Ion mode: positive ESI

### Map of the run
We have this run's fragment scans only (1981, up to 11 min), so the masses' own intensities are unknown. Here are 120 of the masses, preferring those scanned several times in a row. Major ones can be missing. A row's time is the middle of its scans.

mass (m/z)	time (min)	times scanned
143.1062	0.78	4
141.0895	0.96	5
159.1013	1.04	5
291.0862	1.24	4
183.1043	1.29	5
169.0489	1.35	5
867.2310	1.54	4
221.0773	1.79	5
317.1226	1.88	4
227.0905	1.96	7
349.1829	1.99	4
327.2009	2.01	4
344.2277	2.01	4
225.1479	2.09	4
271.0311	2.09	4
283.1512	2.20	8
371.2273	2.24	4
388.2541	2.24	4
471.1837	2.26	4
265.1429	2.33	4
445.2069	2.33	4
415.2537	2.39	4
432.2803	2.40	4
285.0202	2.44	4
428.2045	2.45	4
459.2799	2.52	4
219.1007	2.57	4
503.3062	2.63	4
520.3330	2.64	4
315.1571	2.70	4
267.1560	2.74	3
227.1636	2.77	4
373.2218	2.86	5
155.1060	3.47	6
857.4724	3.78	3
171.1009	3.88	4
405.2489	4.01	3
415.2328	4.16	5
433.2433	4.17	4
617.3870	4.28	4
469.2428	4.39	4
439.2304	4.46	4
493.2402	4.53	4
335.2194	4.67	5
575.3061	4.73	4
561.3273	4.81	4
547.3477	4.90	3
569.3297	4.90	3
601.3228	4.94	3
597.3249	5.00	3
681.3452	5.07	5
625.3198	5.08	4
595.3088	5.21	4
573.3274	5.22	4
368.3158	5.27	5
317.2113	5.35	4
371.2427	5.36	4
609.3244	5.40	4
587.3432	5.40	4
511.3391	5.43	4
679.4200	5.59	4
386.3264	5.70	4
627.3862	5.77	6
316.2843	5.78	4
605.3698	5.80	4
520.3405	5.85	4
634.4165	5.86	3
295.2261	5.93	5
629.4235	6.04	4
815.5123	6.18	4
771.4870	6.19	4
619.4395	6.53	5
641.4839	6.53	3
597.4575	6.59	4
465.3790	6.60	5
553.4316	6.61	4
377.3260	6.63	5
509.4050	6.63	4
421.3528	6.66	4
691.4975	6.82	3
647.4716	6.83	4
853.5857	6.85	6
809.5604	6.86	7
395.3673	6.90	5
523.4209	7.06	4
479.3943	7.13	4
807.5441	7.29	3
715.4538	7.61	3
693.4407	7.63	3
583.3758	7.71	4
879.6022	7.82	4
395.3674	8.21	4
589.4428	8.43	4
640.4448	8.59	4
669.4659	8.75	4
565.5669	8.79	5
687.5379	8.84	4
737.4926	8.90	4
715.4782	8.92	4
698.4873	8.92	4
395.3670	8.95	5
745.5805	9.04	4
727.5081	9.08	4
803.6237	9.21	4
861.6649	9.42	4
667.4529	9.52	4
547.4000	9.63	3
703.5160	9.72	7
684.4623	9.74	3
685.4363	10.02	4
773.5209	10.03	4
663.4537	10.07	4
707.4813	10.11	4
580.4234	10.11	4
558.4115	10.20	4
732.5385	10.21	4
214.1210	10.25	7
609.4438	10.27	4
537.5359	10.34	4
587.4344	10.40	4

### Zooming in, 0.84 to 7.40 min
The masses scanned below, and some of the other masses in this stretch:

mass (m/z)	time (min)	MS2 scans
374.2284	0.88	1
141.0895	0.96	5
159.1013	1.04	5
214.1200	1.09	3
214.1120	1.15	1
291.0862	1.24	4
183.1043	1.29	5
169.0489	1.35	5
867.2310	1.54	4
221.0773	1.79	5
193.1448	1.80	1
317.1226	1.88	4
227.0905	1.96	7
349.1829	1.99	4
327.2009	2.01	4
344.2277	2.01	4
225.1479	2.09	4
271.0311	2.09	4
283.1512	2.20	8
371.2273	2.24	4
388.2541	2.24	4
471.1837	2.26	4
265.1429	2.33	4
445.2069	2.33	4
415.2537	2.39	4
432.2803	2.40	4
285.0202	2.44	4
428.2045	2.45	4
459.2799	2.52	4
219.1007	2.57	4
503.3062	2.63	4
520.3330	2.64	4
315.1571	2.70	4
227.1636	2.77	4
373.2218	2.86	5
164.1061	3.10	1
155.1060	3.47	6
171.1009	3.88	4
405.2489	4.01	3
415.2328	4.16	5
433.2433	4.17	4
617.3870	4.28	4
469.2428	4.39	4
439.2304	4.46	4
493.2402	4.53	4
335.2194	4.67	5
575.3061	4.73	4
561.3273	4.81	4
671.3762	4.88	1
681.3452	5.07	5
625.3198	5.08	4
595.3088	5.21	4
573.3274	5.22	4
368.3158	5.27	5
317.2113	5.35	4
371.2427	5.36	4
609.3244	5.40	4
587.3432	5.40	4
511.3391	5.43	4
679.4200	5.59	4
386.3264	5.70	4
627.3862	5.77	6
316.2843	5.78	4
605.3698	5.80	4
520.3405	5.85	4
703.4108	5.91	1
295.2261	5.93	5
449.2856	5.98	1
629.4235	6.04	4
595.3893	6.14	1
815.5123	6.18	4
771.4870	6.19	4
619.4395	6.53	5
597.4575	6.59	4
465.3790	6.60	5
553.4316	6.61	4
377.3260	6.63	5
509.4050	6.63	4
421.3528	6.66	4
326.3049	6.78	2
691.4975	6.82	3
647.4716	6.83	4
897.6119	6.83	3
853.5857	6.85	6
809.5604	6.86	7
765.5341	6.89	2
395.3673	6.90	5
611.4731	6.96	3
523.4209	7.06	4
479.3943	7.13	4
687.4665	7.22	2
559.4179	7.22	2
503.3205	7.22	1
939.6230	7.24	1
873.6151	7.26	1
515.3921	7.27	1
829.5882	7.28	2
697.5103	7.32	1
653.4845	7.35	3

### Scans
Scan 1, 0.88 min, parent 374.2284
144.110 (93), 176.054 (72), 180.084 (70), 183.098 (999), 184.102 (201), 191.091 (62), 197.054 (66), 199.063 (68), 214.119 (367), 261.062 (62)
Ranked ion formulas (unconfirmed): C17H32N3O6+, score 0.14. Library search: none.

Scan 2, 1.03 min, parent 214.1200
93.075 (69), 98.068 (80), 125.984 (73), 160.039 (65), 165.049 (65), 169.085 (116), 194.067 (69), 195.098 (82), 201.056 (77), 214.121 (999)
The ion is C12H17NNaO+. Another ion of the same compound would help confirm this.

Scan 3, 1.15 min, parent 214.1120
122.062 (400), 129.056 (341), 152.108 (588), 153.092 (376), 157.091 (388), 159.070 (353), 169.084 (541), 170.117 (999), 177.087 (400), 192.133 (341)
No confident formula. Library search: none.

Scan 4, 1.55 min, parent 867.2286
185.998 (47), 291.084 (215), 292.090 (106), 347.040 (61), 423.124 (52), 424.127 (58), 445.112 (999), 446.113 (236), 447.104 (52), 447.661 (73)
Tentative composition C40H44NaO20+.
Fragment ions:
  423.124 C18H24NaO10+
  291.084 C15H15O6+

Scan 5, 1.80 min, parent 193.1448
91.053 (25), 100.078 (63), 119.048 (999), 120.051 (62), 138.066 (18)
Ranked ion formulas (unconfirmed): C10H17N4+, score 0.28. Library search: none.

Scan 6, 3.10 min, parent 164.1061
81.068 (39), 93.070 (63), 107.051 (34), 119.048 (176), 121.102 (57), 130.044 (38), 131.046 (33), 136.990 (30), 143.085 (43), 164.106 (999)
Precursor loses C2H7N to 119.048. Low-mass fragments fit 93.070 C7H9+. No confident formula. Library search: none.

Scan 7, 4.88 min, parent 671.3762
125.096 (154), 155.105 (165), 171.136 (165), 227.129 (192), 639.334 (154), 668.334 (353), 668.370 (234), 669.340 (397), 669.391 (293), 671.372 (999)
Low-mass fragments fit 125.096 C8H13O+. No confident formula. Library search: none.

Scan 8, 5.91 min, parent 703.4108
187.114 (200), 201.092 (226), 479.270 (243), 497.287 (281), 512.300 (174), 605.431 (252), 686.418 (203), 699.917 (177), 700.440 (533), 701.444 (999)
Precursor loses H3PO4 to 605.431. No confident formula. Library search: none.

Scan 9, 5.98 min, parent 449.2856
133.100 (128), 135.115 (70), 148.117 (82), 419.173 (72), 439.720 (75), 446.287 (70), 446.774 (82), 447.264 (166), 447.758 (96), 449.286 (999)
Low-mass fragments fit 133.100 C10H13+. No confident formula. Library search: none.

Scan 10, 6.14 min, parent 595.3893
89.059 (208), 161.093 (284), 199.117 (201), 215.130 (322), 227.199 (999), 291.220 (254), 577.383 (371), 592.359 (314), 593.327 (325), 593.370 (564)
Low-mass fragments fit 89.059 C4H9O2+. Possible markers: 89.059 (polyethylene glycol unit). No confident formula. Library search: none.

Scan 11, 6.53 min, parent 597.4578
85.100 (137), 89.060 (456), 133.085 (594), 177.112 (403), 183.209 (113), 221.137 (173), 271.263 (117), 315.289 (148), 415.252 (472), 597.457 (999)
Ion C31H65O10+, likely [M+H]+ of C31H64O10; structure open.
Fragment ions:
  597.457 C31H65O10+ (precursor)
  415.252 C18H39O10+
  315.289 C19H39O3+
  271.263 C17H35O2+
  221.137 C10H21O5+
  183.209 C13H27+
  177.112 C8H17O4+
  133.085 C6H13O3+
  89.060 C4H9O2+
  85.100 C6H13+
Structure candidates for C31H64O10 [M+H]+, most likely first:
  CCCCCCCCCCCCCOCCOCCOCCOCCOCCOCCOCCOCCOCCO, p=0.35
  CCCCCCCCCCC(C)COCCOCCOCCOCCOCCOCCOCCOCCOCCO, p=0.04
  CC(C)CCCCCCCCCCOCCOCCOCCOCCOCCOCCOCCOCCOCCO, p=0.04
  CCCCCCCC(CCCCC)OCCOCCOCCOCCOCCOCCOCCOCCOCCO, p=0.03
  not listed, p=0.54

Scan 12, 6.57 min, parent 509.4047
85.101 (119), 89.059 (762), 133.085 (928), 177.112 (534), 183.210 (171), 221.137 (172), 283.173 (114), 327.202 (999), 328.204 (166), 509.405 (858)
Ion C27H57O8+, likely [M+H]+ of C27H56O8; structure open.
Fragment ions:
  509.405 C27H57O8+ (precursor)
  283.173 C12H27O7+
  183.210 C13H27+
  85.101 C6H13+
Structure candidates for C27H56O8 [M+H]+, most likely first:
  CCCCCCCCCCCCCOCCOCCOCCOCCOCCOCCOCCO, p=0.27
  CC(C)CCCCCCCCCCOCCOCCOCCOCCOCCOCCOCCO, p=0.11
  not listed, p=0.62

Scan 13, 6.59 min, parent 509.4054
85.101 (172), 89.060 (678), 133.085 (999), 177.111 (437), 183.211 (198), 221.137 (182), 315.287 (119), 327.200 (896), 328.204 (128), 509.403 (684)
Ion C27H57O8+, likely [M+H]+ of C27H56O8; structure open.
Fragment ions:
  509.403 C27H57O8+ (precursor)
  327.200 C14H31O8+
  315.287 C19H39O3+
  85.101 C6H13+
Structure candidates for C27H56O8 [M+H]+, most likely first:
  CCCCCCCCCCCCCOCCOCCOCCOCCOCCOCCOCCO, p=0.27
  CC(C)CCCCCCCCCCOCCOCCOCCOCCOCCOCCOCCO, p=0.11
  not listed, p=0.62

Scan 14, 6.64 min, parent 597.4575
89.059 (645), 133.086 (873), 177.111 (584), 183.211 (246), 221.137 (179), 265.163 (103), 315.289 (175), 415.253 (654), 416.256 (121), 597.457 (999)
Ion C31H65O10+, likely [M+H]+ of C31H64O10; structure open.
Fragment ions:
  597.457 C31H65O10+ (precursor)
  415.253 C18H39O10+
  315.289 C19H39O3+
  265.163 C12H25O6+
  221.137 C10H21O5+
  183.211 C13H27+
  177.111 C8H17O4+
  133.086 C6H13O3+
  89.059 C4H9O2+
Structure candidates for C31H64O10 [M+H]+, most likely first:
  CCCCCCCCCCCCCOCCOCCOCCOCCOCCOCCOCCOCCOCCO, p=0.35
  CCCCCCCCCCC(C)COCCOCCOCCOCCOCCOCCOCCOCCOCCO, p=0.04
  CC(C)CCCCCCCCCCOCCOCCOCCOCCOCCOCCOCCOCCOCCO, p=0.04
  CCCCCCCC(CCCCC)OCCOCCOCCOCCOCCOCCOCCOCCOCCO, p=0.03
  not listed, p=0.54

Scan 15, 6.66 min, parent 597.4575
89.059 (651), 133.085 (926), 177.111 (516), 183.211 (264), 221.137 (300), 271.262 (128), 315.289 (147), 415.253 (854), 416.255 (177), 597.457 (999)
Ion C31H65O10+, likely [M+H]+ of C31H64O10; structure open.
Fragment ions:
  597.457 C31H65O10+ (precursor)
  415.253 C18H39O10+
  315.289 C19H39O3+
  271.262 C17H35O2+
  221.137 C10H21O5+
  183.211 C13H27+
  177.111 C8H17O4+
  133.085 C6H13O3+
  89.059 C4H9O2+
Structure candidates for C31H64O10 [M+H]+, most likely first:
  CCCCCCCCCCCCCOCCOCCOCCOCCOCCOCCOCCOCCOCCO, p=0.35
  CCCCCCCCCCC(C)COCCOCCOCCOCCOCCOCCOCCOCCOCCO, p=0.04
  CC(C)CCCCCCCCCCOCCOCCOCCOCCOCCOCCOCCOCCOCCO, p=0.04
  CCCCCCCC(CCCCC)OCCOCCOCCOCCOCCOCCOCCOCCOCCO, p=0.03
  not listed, p=0.54

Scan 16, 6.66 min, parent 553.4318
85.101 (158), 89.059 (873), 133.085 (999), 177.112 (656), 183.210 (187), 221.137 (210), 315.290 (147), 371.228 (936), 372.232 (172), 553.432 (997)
Low-mass fragments fit 133.085 C6H13O3+, 89.059 C4H9O2+, 85.101 C6H13+. Possible markers: 133.085 (polyethylene glycol unit), 89.059 (polyethylene glycol unit). No confident formula. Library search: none.

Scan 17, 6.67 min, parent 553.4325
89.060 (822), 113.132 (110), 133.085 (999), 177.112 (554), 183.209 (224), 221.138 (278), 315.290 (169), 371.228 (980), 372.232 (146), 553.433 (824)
Low-mass fragments fit 133.085 C6H13O3+, 113.132 C8H17+, 89.060 C4H9O2+. Possible markers: 133.085 (polyethylene glycol unit), 89.060 (polyethylene glycol unit). No confident formula. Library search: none.

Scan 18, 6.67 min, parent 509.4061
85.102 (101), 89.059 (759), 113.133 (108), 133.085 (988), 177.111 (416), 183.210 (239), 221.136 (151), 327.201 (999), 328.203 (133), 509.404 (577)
Ion C27H57O8+, likely [M+H]+ of C27H56O8; structure open.
Fragment ions:
  509.404 C27H57O8+ (precursor)
  183.210 C13H27+
  85.102 C6H13+
Structure candidates for C27H56O8 [M+H]+, most likely first:
  CCCCCCCCCCCCCOCCOCCOCCOCCOCCOCCOCCO, p=0.27
  CC(C)CCCCCCCCCCOCCOCCOCCOCCOCCOCCOCCO, p=0.11
  not listed, p=0.62

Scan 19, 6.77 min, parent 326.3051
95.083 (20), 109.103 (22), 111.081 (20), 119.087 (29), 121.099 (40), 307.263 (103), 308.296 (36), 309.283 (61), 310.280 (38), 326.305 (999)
The ion is C20H40NO2+.

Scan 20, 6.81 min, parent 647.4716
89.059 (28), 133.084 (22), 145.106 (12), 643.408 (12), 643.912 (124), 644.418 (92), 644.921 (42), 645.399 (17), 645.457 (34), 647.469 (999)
Low-mass fragments fit 89.059 C4H9O2+. Possible markers: 89.059 (polyethylene glycol unit). No confident formula. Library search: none.

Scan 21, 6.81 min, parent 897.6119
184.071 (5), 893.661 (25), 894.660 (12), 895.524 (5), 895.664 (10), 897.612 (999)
Tentative composition C44H90NaO16+. Another ion of the same compound would help confirm this.

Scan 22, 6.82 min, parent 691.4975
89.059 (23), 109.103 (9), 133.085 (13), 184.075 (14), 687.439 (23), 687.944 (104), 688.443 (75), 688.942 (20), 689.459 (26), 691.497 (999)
Low-mass fragments fit 133.085 C6H13O3+, 89.059 C4H9O2+. Possible markers: 89.059 (polyethylene glycol unit). No confident formula. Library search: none.

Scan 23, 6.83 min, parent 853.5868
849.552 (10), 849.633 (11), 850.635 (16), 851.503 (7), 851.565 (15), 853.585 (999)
Tentative composition C42H86NaO15+. Another ion of the same compound would help confirm this.

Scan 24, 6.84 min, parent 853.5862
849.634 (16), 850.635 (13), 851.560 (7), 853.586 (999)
Tentative composition C42H86NaO15+. Another ion of the same compound would help confirm this.

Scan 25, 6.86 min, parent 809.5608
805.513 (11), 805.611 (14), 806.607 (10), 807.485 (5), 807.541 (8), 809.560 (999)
Tentative composition C40H82NaO14+. Another ion of the same compound would help confirm this.

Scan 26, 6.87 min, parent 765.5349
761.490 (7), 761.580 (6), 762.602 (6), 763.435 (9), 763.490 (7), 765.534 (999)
Tentative composition C38H78NaO13+. Another ion of the same compound would help confirm this.

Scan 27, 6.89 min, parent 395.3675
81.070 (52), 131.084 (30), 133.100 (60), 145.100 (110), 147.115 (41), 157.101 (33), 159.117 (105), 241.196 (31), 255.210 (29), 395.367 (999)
Tentative composition C29H47+. Class: Steroids and steroid derivatives.
Fragment ions:
  395.367 C29H47+ (precursor)
  255.210 C19H27+
  159.117 C12H15+
  147.115 C11H15+
  145.100 C11H13+
  133.100 C10H13+
  131.084 C10H11+
  81.070 C6H9+
Structure candidates, most likely first:
  Ikshusterol, CCC(CCC(C)C1CCC2C3C(O)C=C4CC(O)CCC4(C)C3CCC12C)C(C)C as [M+H-2H2O]+, p=0.19
  Stigmast-4-ene-3,6-diol, CCC(CCC(C)C1CCC2C3CC(O)C4=CC(O)CCC4(C)C3CCC12C)C(C)C as [M+H-2H2O]+, p=0.04
  CCC(CCC(C)C1CCC2C3C=CC4=CC=CCC4(C)C3CCC12C)C(C)C as [M+H]+, p=0.04
  not listed, p=0.73

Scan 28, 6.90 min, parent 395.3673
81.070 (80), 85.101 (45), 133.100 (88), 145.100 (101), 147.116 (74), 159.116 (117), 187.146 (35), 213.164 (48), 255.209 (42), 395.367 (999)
Tentative composition C29H47+.
Fragment ions:
  395.367 C29H47+ (precursor)
  255.209 C19H27+
  187.146 C14H19+
  159.116 C12H15+
  147.116 C11H15+
  145.100 C11H13+
  133.100 C10H13+
  85.101 C6H13+
  81.070 C6H9+
Structure candidates, most likely first:
  Ikshusterol, CCC(CCC(C)C1CCC2C3C(O)C=C4CC(O)CCC4(C)C3CCC12C)C(C)C as [M+H-2H2O]+, p=0.19
  Stigmast-4-ene-3,6-diol, CCC(CCC(C)C1CCC2C3CC(O)C4=CC(O)CCC4(C)C3CCC12C)C(C)C as [M+H-2H2O]+, p=0.04
  CCC(CCC(C)C1CCC2C3C=CC4=CC=CCC4(C)C3CCC12C)C(C)C as [M+H]+, p=0.04
  not listed, p=0.73

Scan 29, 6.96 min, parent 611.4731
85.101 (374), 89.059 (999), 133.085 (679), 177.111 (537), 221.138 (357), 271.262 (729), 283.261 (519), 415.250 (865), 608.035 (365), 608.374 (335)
Ion C32H67O10+, likely [M+H]+ of C32H66O10; structure open.
Fragment ions:
  415.250 C18H39O10+
  283.261 C18H35O2+
  271.262 C17H35O2+
  177.111 C8H17O4+
  133.085 C6H13O3+
  89.059 C4H9O2+
  85.101 C6H13+
Structure candidates for C32H66O10 [M+H]+, most likely first:
  CCCCCCCCCCCCCCOCCOCCOCCOCCOCCOCCOCCOCCOCCO, p=0.21
  not listed, p=0.79

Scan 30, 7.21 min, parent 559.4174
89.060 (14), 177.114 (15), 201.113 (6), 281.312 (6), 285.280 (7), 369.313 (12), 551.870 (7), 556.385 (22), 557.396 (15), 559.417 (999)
Tentative composition C29H60NaO8+. A better scan would help confirm this.

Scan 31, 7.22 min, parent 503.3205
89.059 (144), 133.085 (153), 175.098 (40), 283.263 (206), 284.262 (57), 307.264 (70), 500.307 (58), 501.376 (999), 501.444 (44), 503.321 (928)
Low-mass fragments fit 133.085 C6H13O3+, 89.059 C4H9O2+. Possible markers: 133.085 (polyethylene glycol unit). No confident formula. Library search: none.

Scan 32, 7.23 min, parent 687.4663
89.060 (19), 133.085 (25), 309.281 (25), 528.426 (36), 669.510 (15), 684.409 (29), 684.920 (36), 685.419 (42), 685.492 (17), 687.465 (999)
Low-mass fragments fit 133.085 C6H13O3+, 89.060 C4H9O2+. Possible markers: 133.085 (polyethylene glycol unit), 89.060 (polyethylene glycol unit). No confident formula. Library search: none.

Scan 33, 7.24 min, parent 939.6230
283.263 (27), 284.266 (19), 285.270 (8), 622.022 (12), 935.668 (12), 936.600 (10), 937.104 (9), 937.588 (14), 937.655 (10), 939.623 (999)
Tentative composition C46H92NaO17+. A better scan would help confirm this.

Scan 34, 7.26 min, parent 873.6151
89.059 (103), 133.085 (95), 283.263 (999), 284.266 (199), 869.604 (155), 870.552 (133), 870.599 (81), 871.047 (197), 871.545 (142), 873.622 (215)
Tentative composition C44H89O16+. Another ion of the same compound would help confirm this.

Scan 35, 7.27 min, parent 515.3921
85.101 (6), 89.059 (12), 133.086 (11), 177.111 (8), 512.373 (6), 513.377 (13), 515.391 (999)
Ion C27H56NaO7+, likely [M+Na]+ of C27H56O7; structure open. A better scan would help confirm this.
Fragment ions:
  515.391 C27H56NaO7+ (precursor)
  85.101 C6H13+
Structure candidates for C27H56O7 [M+Na]+, most likely first:
  CCCCCCCCCCCCCCCOCCOCCOCCOCCOCCOCCO, p=0.34
  not listed, p=0.66

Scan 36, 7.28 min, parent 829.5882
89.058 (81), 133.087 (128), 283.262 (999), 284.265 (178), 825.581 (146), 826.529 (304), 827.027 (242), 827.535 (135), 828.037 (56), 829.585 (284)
Tentative composition C42H85O15+. Another ion of the same compound would help confirm this.

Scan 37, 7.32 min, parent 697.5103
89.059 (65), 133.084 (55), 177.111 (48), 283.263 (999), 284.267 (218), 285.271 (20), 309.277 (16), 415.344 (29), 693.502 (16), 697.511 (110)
Tentative composition C36H73O12+. Another ion of the same compound would help confirm this.
Fragment ions:
  697.511 C36H73O12+ (precursor)
  283.263 C18H35O2+
  177.111 C8H17O4+
  89.059 C4H9O2+

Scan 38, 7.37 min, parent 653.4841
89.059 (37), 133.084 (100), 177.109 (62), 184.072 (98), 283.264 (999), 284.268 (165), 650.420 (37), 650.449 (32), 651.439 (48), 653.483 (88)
Tentative composition C34H69O11+. A better scan would help confirm this.

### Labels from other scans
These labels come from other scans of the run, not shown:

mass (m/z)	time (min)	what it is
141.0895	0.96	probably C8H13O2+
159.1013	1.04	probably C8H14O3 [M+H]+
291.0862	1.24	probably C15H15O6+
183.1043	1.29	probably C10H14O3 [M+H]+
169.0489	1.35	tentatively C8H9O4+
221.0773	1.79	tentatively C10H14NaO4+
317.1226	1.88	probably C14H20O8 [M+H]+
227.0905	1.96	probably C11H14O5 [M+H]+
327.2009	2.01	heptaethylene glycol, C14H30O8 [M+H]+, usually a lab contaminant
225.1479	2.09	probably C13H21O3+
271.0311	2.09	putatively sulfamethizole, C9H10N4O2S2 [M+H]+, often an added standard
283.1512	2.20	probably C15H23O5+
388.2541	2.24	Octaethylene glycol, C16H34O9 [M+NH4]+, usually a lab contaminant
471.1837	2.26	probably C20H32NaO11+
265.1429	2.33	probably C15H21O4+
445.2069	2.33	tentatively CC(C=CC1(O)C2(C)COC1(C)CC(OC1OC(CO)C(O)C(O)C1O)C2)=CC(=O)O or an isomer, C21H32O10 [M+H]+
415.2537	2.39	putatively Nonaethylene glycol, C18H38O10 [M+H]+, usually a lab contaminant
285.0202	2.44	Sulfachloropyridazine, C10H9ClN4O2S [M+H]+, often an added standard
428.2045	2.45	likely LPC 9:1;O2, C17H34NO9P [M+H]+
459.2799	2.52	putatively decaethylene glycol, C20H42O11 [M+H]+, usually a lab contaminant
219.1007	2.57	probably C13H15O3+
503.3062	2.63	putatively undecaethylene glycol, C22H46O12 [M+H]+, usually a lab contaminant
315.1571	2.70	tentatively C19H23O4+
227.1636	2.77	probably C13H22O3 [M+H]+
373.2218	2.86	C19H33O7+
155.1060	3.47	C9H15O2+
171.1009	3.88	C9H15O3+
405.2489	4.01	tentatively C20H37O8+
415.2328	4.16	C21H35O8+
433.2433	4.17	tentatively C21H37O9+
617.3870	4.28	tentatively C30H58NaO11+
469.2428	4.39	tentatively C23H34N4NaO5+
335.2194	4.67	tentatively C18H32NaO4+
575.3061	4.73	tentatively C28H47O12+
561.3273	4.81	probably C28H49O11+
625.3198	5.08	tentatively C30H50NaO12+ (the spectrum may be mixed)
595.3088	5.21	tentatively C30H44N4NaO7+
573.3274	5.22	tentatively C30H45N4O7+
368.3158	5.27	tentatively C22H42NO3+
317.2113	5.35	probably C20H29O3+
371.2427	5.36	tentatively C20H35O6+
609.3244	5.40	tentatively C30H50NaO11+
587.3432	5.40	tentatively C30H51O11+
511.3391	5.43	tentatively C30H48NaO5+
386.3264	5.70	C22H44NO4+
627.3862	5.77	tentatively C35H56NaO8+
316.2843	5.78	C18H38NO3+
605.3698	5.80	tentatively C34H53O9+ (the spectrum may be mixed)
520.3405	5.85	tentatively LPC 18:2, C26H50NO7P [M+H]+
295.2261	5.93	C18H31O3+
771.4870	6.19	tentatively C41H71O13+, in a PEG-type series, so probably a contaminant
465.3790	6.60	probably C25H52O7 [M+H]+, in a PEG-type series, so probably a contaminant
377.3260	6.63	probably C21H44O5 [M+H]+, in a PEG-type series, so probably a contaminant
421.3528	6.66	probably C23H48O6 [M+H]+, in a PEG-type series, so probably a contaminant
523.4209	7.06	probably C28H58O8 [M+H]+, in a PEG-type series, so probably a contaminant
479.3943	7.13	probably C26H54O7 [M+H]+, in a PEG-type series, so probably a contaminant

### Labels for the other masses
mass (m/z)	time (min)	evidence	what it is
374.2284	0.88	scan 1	unknown
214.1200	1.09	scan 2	probably C12H17NNaO+
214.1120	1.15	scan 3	unknown
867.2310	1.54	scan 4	tentatively C40H44NaO20+
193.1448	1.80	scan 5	unknown
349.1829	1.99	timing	probably [M+Na]+ of the molecule that gives 327.2009 (heptaethylene glycol), usually a lab contaminant
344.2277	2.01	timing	probably [M+NH4]+ of the molecule that gives 327.2009 (heptaethylene glycol), usually a lab contaminant
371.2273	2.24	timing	probably [M+H]+ of the molecule that gives 388.2541 (Octaethylene glycol), usually a lab contaminant
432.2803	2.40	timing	probably [M+NH4]+ of the molecule that gives 415.2537 (putatively Nonaethylene glycol), usually a lab contaminant
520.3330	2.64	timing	probably [M+NH4]+ of the molecule that gives 503.3062 (putatively undecaethylene glycol), usually a lab contaminant
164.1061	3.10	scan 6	unknown
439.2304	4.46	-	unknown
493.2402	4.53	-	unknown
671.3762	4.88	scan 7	unknown
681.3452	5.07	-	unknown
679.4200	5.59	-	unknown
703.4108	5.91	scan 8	unknown
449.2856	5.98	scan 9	unknown
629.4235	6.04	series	likely a PEG-type polymer or detergent, one of a series 44.026 Da apart in neutral mass
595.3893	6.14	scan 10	unknown
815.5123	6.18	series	likely a PEG-type polymer or detergent, one of a series 44.026 Da apart in neutral mass
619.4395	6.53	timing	probably [M+Na]+ of the molecule that gives 597.4575 (C31H64O10), in a PEG-type series, so probably a contaminant
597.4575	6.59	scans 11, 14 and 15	probably C31H64O10 [M+H]+, in a PEG-type series, so probably a contaminant
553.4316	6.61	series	likely a PEG-type polymer or detergent, one of a series 44.026 Da apart in neutral mass
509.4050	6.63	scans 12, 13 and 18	probably C27H56O8 [M+H]+, in a PEG-type series, so probably a contaminant
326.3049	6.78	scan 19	probably C20H40NO2+
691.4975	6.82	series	likely a PEG-type polymer or detergent, one of a series 44.026 Da apart in neutral mass
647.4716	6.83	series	likely a PEG-type polymer or detergent, one of a series 44.026 Da apart in neutral mass
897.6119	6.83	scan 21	tentatively C44H90NaO16+
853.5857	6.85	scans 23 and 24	tentatively C42H86NaO15+
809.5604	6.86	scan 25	tentatively C40H82NaO14+
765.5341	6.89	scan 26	tentatively C38H78NaO13+
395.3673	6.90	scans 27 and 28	tentatively C29H47+
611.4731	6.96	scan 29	probably C32H66O10 [M+H]+, in a PEG-type series, so probably a contaminant
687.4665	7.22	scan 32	unknown
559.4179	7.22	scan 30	tentatively C29H60NaO8+, in a PEG-type series, so probably a contaminant
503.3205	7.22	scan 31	unknown
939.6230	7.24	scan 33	tentatively C46H92NaO17+, in a PEG-type series, so probably a contaminant
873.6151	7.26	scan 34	tentatively C44H89O16+
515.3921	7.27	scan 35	probably C27H56O7 [M+Na]+, in a PEG-type series, so probably a contaminant
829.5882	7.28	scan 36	tentatively C42H85O15+
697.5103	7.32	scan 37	tentatively C36H73O12+
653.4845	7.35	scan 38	tentatively C34H69O11+

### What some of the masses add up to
- At 2.01 min, 3 masses probably come from one molecule, heptaethylene glycol (C14H30O8), usually a lab contaminant: 327.2009 [M+H]+, 349.1829 [M+Na]+ and 344.2277 [M+NH4]+.
- At 2.24 min, 2 masses probably come from one molecule, Octaethylene glycol (C16H34O9), usually a lab contaminant: 388.2541 [M+NH4]+ and 371.2273 [M+H]+.
- At 2.39 min, 2 masses probably come from one molecule, putatively Nonaethylene glycol (C18H38O10), usually a lab contaminant: 415.2537 [M+H]+ and 432.2803 [M+NH4]+.
- At 2.63 min, 2 masses probably come from one molecule, putatively undecaethylene glycol (C22H46O12), usually a lab contaminant: 503.3062 [M+H]+ and 520.3330 [M+NH4]+.
- At 6.59 min, 2 masses probably come from one molecule, C31H64O10, in a PEG-type series, so probably a contaminant: 597.4575 [M+H]+ and 619.4395 [M+Na]+.